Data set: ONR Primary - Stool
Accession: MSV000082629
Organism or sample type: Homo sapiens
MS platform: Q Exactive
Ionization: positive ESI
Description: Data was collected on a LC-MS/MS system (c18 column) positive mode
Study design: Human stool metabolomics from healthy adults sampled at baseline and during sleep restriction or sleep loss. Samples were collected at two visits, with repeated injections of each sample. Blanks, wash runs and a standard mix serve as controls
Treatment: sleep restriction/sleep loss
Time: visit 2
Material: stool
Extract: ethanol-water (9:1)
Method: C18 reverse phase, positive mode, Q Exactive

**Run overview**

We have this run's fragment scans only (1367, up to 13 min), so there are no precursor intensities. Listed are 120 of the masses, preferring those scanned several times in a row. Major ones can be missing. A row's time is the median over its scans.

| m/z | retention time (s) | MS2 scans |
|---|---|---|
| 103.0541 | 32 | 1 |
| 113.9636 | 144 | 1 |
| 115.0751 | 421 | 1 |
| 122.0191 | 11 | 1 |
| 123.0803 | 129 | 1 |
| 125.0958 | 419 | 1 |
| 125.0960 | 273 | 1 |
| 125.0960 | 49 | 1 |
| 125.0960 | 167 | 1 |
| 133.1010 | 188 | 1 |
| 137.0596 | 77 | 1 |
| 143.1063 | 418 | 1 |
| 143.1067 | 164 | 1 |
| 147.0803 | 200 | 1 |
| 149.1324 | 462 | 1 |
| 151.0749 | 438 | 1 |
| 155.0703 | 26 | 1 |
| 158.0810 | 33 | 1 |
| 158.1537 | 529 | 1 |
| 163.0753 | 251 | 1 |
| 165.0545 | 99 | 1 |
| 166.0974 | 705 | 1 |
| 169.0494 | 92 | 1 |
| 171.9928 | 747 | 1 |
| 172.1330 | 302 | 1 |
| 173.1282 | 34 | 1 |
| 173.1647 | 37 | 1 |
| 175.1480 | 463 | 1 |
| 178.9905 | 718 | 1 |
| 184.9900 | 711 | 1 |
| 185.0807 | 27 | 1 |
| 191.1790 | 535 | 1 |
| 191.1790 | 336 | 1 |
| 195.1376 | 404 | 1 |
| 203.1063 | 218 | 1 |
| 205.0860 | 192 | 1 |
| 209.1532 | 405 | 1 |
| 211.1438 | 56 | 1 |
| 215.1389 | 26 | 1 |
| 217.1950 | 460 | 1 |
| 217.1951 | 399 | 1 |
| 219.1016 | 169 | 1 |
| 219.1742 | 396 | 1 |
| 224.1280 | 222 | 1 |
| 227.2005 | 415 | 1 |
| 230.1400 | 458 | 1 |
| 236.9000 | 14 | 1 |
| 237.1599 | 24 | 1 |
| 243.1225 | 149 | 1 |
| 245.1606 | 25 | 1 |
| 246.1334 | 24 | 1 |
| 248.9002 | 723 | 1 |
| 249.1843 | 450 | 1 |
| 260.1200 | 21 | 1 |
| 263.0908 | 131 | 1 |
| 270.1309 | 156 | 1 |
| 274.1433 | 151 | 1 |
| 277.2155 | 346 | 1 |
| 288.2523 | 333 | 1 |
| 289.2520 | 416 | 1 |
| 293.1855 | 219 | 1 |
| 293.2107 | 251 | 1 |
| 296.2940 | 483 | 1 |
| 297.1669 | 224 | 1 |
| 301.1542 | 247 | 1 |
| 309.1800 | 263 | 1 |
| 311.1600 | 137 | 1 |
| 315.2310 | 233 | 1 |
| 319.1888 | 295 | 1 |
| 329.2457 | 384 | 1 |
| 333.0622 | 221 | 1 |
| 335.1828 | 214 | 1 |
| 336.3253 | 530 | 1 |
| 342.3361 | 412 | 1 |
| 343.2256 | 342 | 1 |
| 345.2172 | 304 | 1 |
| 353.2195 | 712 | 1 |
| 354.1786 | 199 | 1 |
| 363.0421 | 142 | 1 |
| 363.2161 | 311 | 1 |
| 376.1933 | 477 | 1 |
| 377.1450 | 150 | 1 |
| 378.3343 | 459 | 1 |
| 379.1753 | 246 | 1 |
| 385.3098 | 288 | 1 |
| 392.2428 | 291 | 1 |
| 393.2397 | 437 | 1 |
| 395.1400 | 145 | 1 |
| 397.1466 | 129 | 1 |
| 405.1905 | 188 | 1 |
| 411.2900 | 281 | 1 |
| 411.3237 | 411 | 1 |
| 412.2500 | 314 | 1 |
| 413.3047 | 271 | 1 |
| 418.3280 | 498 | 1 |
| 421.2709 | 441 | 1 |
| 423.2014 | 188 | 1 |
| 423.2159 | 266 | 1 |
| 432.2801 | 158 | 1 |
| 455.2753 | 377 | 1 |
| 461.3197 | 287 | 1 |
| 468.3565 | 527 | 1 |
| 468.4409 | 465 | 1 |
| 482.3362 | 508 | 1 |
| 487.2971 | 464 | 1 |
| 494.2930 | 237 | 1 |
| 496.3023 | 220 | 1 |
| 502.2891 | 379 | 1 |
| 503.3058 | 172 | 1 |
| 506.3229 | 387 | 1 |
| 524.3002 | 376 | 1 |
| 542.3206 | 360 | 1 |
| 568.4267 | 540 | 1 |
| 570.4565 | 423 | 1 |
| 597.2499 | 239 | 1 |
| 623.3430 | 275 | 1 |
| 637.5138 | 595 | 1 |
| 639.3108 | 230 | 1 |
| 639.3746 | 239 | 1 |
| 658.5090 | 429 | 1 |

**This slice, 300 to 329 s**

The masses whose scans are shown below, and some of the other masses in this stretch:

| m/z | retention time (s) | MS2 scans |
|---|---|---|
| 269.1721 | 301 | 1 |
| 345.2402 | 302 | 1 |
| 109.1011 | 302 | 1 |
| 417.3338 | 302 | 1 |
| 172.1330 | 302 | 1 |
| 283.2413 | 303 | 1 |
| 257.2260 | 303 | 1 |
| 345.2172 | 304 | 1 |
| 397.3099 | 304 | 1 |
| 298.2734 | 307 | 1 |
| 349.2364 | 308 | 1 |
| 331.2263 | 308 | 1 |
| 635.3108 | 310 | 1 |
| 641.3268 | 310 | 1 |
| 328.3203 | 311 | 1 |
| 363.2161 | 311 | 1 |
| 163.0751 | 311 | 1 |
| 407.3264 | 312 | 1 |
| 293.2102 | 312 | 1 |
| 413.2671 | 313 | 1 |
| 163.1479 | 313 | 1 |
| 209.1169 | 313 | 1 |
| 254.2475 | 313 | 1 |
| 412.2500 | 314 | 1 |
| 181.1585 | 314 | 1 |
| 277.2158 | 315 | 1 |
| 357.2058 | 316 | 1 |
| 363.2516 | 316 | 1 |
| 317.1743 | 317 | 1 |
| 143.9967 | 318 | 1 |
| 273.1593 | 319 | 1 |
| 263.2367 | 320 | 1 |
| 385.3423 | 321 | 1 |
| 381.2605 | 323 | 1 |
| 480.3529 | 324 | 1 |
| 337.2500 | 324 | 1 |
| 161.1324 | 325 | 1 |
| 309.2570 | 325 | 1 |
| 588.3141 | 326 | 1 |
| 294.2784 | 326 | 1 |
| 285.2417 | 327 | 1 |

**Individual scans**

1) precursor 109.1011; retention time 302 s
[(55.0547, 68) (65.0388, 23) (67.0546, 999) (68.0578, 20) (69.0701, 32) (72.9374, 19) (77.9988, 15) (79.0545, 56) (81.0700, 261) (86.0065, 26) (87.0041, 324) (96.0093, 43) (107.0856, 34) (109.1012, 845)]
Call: Ion formula C8H13+; adduct and structure open.
Annotated peaks:
  55.0547 C4H7+
  67.0546 C5H7+
  79.0545 C6H7+
  81.0700 C6H9+
  109.1012 C8H13+ precursor

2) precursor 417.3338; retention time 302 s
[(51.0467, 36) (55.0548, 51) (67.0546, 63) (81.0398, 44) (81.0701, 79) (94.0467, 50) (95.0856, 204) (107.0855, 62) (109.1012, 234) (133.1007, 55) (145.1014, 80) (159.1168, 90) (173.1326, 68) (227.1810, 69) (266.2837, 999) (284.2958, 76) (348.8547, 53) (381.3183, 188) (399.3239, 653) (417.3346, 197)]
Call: Ion formula probably C22H45N2O5+.
Annotated peaks:
  55.0548 C4H7+
  67.0546 C5H7+
  81.0701 C6H9+
  95.0856 C7H11+
  107.0855 C8H11+
  109.1012 C8H13+
  133.1007 C10H13+
  145.1014 C11H13+
  159.1168 C12H15+
  173.1326 C13H17+
  266.2837 C18H36N+
  284.2958 C18H38NO+
  417.3346 C22H45N2O5+ precursor

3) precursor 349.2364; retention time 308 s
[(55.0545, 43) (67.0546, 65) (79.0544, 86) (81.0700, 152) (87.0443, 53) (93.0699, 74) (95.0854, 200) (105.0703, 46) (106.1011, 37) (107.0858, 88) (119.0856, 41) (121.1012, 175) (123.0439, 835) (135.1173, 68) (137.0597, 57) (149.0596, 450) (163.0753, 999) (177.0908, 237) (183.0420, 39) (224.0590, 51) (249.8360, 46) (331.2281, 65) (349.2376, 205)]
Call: Ion formula C21H33O4+; adduct and structure open.
Annotated peaks:
  55.0545 C4H7+
  67.0546 C5H7+
  79.0544 C6H7+
  81.0700 C6H9+
  87.0443 C4H7O2+
  93.0699 C7H9+
  95.0854 C7H11+
  105.0703 C8H9+
  107.0858 C8H11+
  119.0856 C9H11+
  121.1012 C9H13+
  123.0439 C7H7O2+
  135.1173 C10H15+
  137.0597 C8H9O2+
  149.0596 C9H9O2+
  163.0753 C10H11O2+
  177.0908 C11H13O2+
  331.2281 C21H31O3+
  349.2376 C21H33O4+ precursor

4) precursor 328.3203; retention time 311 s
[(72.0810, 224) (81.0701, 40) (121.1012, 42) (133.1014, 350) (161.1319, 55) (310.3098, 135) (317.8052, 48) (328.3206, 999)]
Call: Ion formula C20H42NO2+; adduct and structure open.
Annotated peaks:
  72.0810 C4H10N+
  81.0701 C6H9+
  121.1012 C9H13+
  133.1014 C10H13+
  161.1319 C12H17+
  310.3098 C20H40NO+
  328.3206 C20H42NO2+ precursor
Structure candidates for C20H41NO2 [M+H]+, most likely first:
  N,N-Dimethylsphingosine, CCCCCCCCCCCCCC=CC(O)C(CO)N(C)C: 0.06
  18-(dimethylamino)octadecanoic acid, CN(C)CCCCCCCCCCCCCCCCCC(=O)O: 0.03
  none of these: 0.91

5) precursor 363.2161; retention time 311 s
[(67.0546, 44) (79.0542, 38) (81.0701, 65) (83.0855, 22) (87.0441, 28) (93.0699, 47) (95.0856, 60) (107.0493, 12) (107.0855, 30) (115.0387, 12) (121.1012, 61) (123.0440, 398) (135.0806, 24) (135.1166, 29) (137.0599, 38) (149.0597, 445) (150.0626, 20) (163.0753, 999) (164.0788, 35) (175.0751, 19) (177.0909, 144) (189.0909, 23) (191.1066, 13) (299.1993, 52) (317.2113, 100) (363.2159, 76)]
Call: Ion formula C21H31O5+; adduct and structure open.
Annotated peaks:
  67.0546 C5H7+
  81.0701 C6H9+
  93.0699 C7H9+
  95.0856 C7H11+
  121.1012 C9H13+
  123.0440 C7H7O2+
  149.0597 C9H9O2+
  163.0753 C10H11O2+
  177.0909 C11H13O2+
  299.1993 C20H27O2+
  317.2113 C20H29O3+
  363.2159 C21H31O5+ precursor

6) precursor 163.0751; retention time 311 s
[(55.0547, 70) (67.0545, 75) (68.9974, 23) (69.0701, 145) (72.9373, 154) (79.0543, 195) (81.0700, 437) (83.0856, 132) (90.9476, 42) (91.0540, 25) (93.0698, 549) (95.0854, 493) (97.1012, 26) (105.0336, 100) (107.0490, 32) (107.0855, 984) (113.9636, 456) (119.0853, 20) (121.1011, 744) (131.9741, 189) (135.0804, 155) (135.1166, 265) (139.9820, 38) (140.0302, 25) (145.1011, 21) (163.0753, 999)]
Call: Ion formula C10H11O2+; adduct and structure open.
Annotated peaks:
  55.0547 C4H7+
  67.0545 C5H7+
  79.0543 C6H7+
  81.0700 C6H9+
  93.0698 C7H9+
  105.0336 C7H5O+
  107.0855 C8H11+
  135.0804 C9H11O+
  163.0753 C10H11O2+ precursor

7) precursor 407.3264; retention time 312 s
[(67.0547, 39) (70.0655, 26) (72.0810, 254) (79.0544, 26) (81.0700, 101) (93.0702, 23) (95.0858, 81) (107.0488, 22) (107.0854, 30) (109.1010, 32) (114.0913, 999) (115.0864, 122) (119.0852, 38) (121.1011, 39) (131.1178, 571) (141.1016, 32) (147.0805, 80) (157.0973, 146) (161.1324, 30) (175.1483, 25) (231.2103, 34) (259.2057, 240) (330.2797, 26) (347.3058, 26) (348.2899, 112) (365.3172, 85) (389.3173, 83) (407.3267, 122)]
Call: Likely formula C24H42N2O3 ([M+H]+, ion C24H43N2O3+).
Annotated peaks:
  72.0810 C4H10N+
  81.0700 C6H9+
  95.0858 C7H11+
  114.0913 C6H12NO+
  115.0864 C5H11N2O+
  131.1178 C6H15N2O+
  147.0805 C10H11O+
  157.0973 C7H13N2O2+
  259.2057 C18H27O+
  348.2899 C22H38NO2+
  365.3172 C22H41N2O2+
  389.3173 C24H41N2O2+
  407.3267 C24H43N2O3+ precursor

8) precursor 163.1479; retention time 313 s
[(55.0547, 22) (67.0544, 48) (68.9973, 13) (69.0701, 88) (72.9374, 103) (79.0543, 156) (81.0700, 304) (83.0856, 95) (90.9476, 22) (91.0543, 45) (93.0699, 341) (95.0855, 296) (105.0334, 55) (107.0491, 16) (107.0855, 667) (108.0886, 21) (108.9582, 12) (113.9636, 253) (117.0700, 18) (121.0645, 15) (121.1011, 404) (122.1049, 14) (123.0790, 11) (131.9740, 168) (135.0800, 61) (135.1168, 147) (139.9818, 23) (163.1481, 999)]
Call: Ion formula C12H19+; adduct and structure open.
Annotated peaks:
  67.0544 C5H7+
  69.0701 C5H9+
  79.0543 C6H7+
  81.0700 C6H9+
  83.0856 C6H11+
  91.0543 C7H7+
  93.0699 C7H9+
  95.0855 C7H11+
  107.0855 C8H11+
  121.1011 C9H13+
  135.1168 C10H15+
  163.1481 C12H19+ precursor

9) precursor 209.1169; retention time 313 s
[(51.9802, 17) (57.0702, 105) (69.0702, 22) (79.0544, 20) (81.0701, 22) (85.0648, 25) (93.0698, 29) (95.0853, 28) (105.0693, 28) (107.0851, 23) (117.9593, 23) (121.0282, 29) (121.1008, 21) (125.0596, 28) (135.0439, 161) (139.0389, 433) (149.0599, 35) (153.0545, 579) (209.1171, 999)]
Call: Ion formula C12H17O3+; adduct and structure open.
Annotated peaks:
  57.0702 C4H9+
  85.0648 C5H9O+
  93.0698 C7H9+
  95.0853 C7H11+
  105.0693 C8H9+
  107.0851 C8H11+
  121.0282 C7H5O2+
  125.0596 C7H9O2+
  135.0439 C8H7O2+
  139.0389 C7H7O3+
  149.0599 C9H9O2+
  153.0545 C8H9O3+
  209.1171 C12H17O3+ precursor

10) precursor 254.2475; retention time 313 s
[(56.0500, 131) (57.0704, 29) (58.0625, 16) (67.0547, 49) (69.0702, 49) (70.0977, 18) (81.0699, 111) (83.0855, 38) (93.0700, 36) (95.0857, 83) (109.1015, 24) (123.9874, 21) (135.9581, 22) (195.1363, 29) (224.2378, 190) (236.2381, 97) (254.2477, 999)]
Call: Ion formula C16H32NO+; adduct and structure open.
Annotated peaks:
  56.0500 C3H6N+
  57.0704 C4H9+
  67.0547 C5H7+
  69.0702 C5H9+
  81.0699 C6H9+
  83.0855 C6H11+
  93.0700 C7H9+
  95.0857 C7H11+
  109.1015 C8H13+
  224.2378 C15H30N+
  236.2381 C16H30N+
  254.2477 C16H32NO+ precursor

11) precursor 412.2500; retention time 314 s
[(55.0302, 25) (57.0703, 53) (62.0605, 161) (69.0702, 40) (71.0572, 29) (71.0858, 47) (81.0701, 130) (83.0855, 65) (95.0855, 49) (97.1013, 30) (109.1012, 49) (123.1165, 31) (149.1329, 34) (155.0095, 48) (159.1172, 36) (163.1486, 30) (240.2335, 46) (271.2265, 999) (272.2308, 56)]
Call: By mass alone: 83.0855 C6H11+, 81.0701 C6H9+, 62.0605 C2H8NO+, 57.0703 C4H9+. Formula candidates: C22H38NO4S+, score 0.21. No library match.

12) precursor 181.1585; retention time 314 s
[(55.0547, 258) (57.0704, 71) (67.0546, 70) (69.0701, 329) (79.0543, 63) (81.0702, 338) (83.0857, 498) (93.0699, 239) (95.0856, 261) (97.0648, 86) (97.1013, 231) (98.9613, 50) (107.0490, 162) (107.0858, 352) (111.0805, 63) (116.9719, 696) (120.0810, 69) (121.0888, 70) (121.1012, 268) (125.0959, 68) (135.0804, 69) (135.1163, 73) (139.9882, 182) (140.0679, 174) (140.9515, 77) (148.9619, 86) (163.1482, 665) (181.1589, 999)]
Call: Ion formula C12H21O+; adduct and structure open.
Annotated peaks:
  55.0547 C4H7+
  57.0704 C4H9+
  67.0546 C5H7+
  69.0701 C5H9+
  79.0543 C6H7+
  81.0702 C6H9+
  83.0857 C6H11+
  93.0699 C7H9+
  95.0856 C7H11+
  97.0648 C6H9O+
  97.1013 C7H13+
  107.0858 C8H11+
  111.0805 C7H11O+
  121.1012 C9H13+
  125.0959 C8H13O+
  135.1163 C10H15+
  163.1482 C12H19+
  181.1589 C12H21O+ precursor

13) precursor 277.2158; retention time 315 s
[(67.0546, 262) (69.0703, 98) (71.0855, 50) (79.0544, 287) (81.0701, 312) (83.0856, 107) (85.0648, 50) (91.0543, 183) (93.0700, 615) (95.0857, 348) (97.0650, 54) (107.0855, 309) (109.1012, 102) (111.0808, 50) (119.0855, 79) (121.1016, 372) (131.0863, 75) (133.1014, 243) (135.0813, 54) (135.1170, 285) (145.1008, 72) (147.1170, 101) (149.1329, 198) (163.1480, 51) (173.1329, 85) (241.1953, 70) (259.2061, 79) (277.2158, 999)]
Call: Ion formula C18H29O2+; adduct and structure open.
Annotated peaks:
  67.0546 C5H7+
  69.0703 C5H9+
  71.0855 C5H11+
  79.0544 C6H7+
  81.0701 C6H9+
  83.0856 C6H11+
  85.0648 C5H9O+
  91.0543 C7H7+
  93.0700 C7H9+
  95.0857 C7H11+
  97.0650 C6H9O+
  107.0855 C8H11+
  109.1012 C8H13+
  111.0808 C7H11O+
  119.0855 C9H11+
  121.1016 C9H13+
  131.0863 C10H11+
  133.1014 C10H13+
  135.0813 C9H11O+
  135.1170 C10H15+
  145.1008 C11H13+
  147.1170 C11H15+
  149.1329 C11H17+
  163.1480 C12H19+
  173.1329 C13H17+
  241.1953 C18H25+
  259.2061 C18H27O+
  277.2158 C18H29O2+ precursor

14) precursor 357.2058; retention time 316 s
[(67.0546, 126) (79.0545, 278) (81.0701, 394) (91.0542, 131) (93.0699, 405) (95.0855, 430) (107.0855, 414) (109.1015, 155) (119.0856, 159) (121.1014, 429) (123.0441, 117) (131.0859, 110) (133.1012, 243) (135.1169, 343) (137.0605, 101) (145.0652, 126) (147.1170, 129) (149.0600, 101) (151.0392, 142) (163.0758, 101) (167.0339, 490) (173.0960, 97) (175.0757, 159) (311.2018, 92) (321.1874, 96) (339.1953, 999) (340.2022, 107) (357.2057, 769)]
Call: Ion formula C22H29O4+; adduct and structure open.
Annotated peaks:
  67.0546 C5H7+
  79.0545 C6H7+
  81.0701 C6H9+
  91.0542 C7H7+
  93.0699 C7H9+
  95.0855 C7H11+
  107.0855 C8H11+
  109.1015 C8H13+
  119.0856 C9H11+
  121.1014 C9H13+
  123.0441 C7H7O2+
  131.0859 C10H11+
  133.1012 C10H13+
  135.1169 C10H15+
  137.0605 C8H9O2+
  145.0652 C10H9O+
  147.1170 C11H15+
  149.0600 C9H9O2+
  151.0392 C8H7O3+
  163.0758 C10H11O2+
  167.0339 C8H7O4+
  173.0960 C12H13O+
  175.0757 C11H11O2+
  311.2018 C21H27O2+
  339.1953 C22H27O3+
  340.2022 C22H28O3+•
  357.2057 C22H29O4+ precursor

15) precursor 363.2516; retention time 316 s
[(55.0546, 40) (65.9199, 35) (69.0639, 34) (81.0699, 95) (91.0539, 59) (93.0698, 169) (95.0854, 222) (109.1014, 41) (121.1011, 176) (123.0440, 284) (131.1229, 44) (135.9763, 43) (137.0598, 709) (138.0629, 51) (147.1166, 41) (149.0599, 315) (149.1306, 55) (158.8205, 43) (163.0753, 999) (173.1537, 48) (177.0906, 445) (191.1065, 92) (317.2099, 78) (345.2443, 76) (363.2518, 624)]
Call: Ion formula C22H35O4+; adduct and structure open.
Annotated peaks:
  55.0546 C4H7+
  81.0699 C6H9+
  91.0539 C7H7+
  93.0698 C7H9+
  95.0854 C7H11+
  109.1014 C8H13+
  121.1011 C9H13+
  123.0440 C7H7O2+
  137.0598 C8H9O2+
  147.1166 C11H15+
  149.0599 C9H9O2+
  163.0753 C10H11O2+
  173.1537 C10H21O2+
  177.0906 C11H13O2+
  191.1065 C12H15O2+
  317.2099 C20H29O3+
  363.2518 C22H35O4+ precursor

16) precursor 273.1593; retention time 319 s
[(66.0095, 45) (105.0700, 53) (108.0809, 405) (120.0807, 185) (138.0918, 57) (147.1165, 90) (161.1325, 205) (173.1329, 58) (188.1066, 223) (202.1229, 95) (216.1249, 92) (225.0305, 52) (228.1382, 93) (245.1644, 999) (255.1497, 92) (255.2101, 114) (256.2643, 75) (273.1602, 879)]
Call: Likely formula C16H20N2O2 ([M+H]+, ion C16H21N2O2+).
Annotated peaks:
  105.0700 C8H9+
  108.0809 C7H10N+
  120.0807 C8H10N+
  138.0918 C8H12NO+
  147.1165 C11H15+
  161.1325 C12H17+
  173.1329 C13H17+
  188.1066 C12H14NO+
  202.1229 C13H16NO+
  228.1382 C15H18NO+
  245.1644 C15H21N2O+
  255.1497 C16H19N2O+
  273.1602 C16H21N2O2+ precursor
Structure candidates for C16H20N2O2 [M+H]+, most likely first:
  CCc1c(C=O)[nH]c(C=C2NC(=O)C(C)=C2C)c1CC: 0.07
  CCC1=C(C)C(=O)NC1=Cc1[nH]c(C=O)c(CC)c1C: 0.07
  CCc1c(C=O)[nH]c(-c2[nH]c(C=O)c(CC)c2C)c1C: 0.03
  none of these: 0.83

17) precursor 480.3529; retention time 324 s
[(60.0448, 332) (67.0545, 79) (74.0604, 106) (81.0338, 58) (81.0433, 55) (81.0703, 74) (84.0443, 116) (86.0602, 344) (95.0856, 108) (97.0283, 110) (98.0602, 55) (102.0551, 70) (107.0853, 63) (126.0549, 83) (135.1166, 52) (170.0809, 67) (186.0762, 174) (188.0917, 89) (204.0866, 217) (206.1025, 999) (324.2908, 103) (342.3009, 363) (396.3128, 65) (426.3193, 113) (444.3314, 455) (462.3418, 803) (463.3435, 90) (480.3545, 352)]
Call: Ion formula C24H50NO8+; adduct and structure open.
Annotated peaks:
  60.0448 C2H6NO+
  67.0545 C5H7+
  74.0604 C3H8NO+
  81.0338 C5H5O+
  81.0703 C6H9+
  84.0443 C4H6NO+
  86.0602 C4H8NO+
  95.0856 C7H11+
  97.0283 C5H5O2+
  98.0602 C5H8NO+
  102.0551 C4H8NO2+
  107.0853 C8H11+
  126.0549 C6H8NO2+
  135.1166 C10H15+
  170.0809 C8H12NO3+
  186.0762 C8H12NO4+
  188.0917 C8H14NO4+
  204.0866 C8H14NO5+
  206.1025 C8H16NO5+
  342.3009 C20H40NO3+
  444.3314 C24H46NO6+
  462.3418 C24H48NO7+
  480.3545 C24H50NO8+ precursor

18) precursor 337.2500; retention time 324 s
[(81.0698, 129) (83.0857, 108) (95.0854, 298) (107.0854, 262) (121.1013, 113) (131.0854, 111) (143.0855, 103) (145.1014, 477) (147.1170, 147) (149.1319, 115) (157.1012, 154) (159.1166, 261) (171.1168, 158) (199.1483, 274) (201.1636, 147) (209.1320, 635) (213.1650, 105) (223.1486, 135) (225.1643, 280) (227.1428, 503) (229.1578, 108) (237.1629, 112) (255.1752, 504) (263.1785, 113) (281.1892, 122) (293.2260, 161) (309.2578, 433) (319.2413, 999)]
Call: Ion formula C24H33O+; adduct and structure open.
Annotated peaks:
  81.0698 C6H9+
  83.0857 C6H11+
  95.0854 C7H11+
  107.0854 C8H11+
  121.1013 C9H13+
  131.0854 C10H11+
  143.0855 C11H11+
  145.1014 C11H13+
  147.1170 C11H15+
  149.1319 C11H17+
  157.1012 C12H13+
  159.1166 C12H15+
  171.1168 C13H15+
  199.1483 C15H19+
  201.1636 C15H21+
  209.1320 C16H17+
  223.1486 C17H19+
  225.1643 C17H21+
  227.1428 C16H19O+
  229.1578 C16H21O+
  237.1629 C18H21+
  255.1752 C18H23O+
  263.1785 C20H23+
  281.1892 C20H25O+
  293.2260 C22H29+
  309.2578 C23H33+
  319.2413 C24H31+

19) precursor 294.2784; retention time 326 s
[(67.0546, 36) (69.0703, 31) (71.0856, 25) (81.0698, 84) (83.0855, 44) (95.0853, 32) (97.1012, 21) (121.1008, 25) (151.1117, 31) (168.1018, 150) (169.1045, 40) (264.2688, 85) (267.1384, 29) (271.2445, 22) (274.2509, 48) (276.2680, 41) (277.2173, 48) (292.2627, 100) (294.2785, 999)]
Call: Ion formula probably C19H36NO+.
Annotated peaks:
  67.0546 C5H7+
  69.0703 C5H9+
  71.0856 C5H11+
  81.0698 C6H9+
  83.0855 C6H11+
  95.0853 C7H11+
  97.1012 C7H13+
  121.1008 C9H13+
  151.1117 C10H15O+
  264.2688 C18H34N+
  276.2680 C19H34N+
  294.2785 C19H36NO+ precursor
Structure candidates for C19H35NO [M+H]+, most likely first:
  hydroxy perhexiline, OC1CCC(C(CC2CCCCN2)C2CCCCC2)CC1: 0.29
  none of these: 0.71

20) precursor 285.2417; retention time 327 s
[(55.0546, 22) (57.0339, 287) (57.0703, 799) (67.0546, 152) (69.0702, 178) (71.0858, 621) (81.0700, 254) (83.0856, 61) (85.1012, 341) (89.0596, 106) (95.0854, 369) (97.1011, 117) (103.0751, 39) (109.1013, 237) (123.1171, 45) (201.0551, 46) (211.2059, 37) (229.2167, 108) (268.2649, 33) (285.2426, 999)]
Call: Ion formula C17H33O3+; adduct and structure open.
Annotated peaks:
  57.0339 C3H5O+
  57.0703 C4H9+
  67.0546 C5H7+
  69.0702 C5H9+
  71.0858 C5H11+
  81.0700 C6H9+
  83.0856 C6H11+
  85.1012 C6H13+
  95.0854 C7H11+
  97.1011 C7H13+
  103.0751 C5H11O2+
  109.1013 C8H13+
  123.1171 C9H15+
  211.2059 C14H27O+
  229.2167 C14H29O2+
  285.2426 C17H33O3+ precursor

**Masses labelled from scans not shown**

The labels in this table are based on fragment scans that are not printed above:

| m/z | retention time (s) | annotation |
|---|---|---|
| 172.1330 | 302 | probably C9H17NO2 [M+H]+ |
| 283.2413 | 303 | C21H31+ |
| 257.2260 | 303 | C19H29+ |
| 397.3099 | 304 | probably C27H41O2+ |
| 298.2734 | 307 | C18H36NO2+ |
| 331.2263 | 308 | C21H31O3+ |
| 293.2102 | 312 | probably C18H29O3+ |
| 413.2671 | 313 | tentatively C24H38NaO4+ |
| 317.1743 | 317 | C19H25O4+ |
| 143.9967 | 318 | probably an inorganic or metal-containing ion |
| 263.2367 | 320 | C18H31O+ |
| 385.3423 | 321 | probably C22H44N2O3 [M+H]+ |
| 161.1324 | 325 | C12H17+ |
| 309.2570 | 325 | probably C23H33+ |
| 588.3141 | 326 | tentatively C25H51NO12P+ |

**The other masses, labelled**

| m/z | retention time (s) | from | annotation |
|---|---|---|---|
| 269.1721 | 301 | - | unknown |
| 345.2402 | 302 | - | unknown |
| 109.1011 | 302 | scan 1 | C8H13+ |
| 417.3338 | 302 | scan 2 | tentatively C22H45N2O5+ |
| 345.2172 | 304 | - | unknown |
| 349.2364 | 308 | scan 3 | C21H33O4+ |
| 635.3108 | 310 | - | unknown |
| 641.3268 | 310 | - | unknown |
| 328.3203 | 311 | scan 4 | C20H42NO2+ |
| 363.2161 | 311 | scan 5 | C21H31O5+ |
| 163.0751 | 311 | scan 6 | C10H11O2+ |
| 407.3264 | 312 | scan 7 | probably C24H42N2O3 [M+H]+ |
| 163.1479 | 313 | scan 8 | C12H19+ |
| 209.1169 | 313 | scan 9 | C12H17O3+ |
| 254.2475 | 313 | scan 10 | C16H32NO+ |
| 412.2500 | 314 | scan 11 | unknown |
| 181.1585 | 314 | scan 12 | C12H21O+ |
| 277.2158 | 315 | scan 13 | C18H29O2+ |
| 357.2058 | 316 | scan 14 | C22H29O4+ |
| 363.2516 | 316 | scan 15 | C22H35O4+ |
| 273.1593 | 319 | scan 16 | probably C16H20N2O2 [M+H]+ |
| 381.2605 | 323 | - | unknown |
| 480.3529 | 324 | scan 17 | C24H50NO8+ |
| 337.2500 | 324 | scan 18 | C24H33O+ |
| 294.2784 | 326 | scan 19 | tentatively C19H36NO+ |
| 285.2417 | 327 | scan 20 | C17H33O3+ |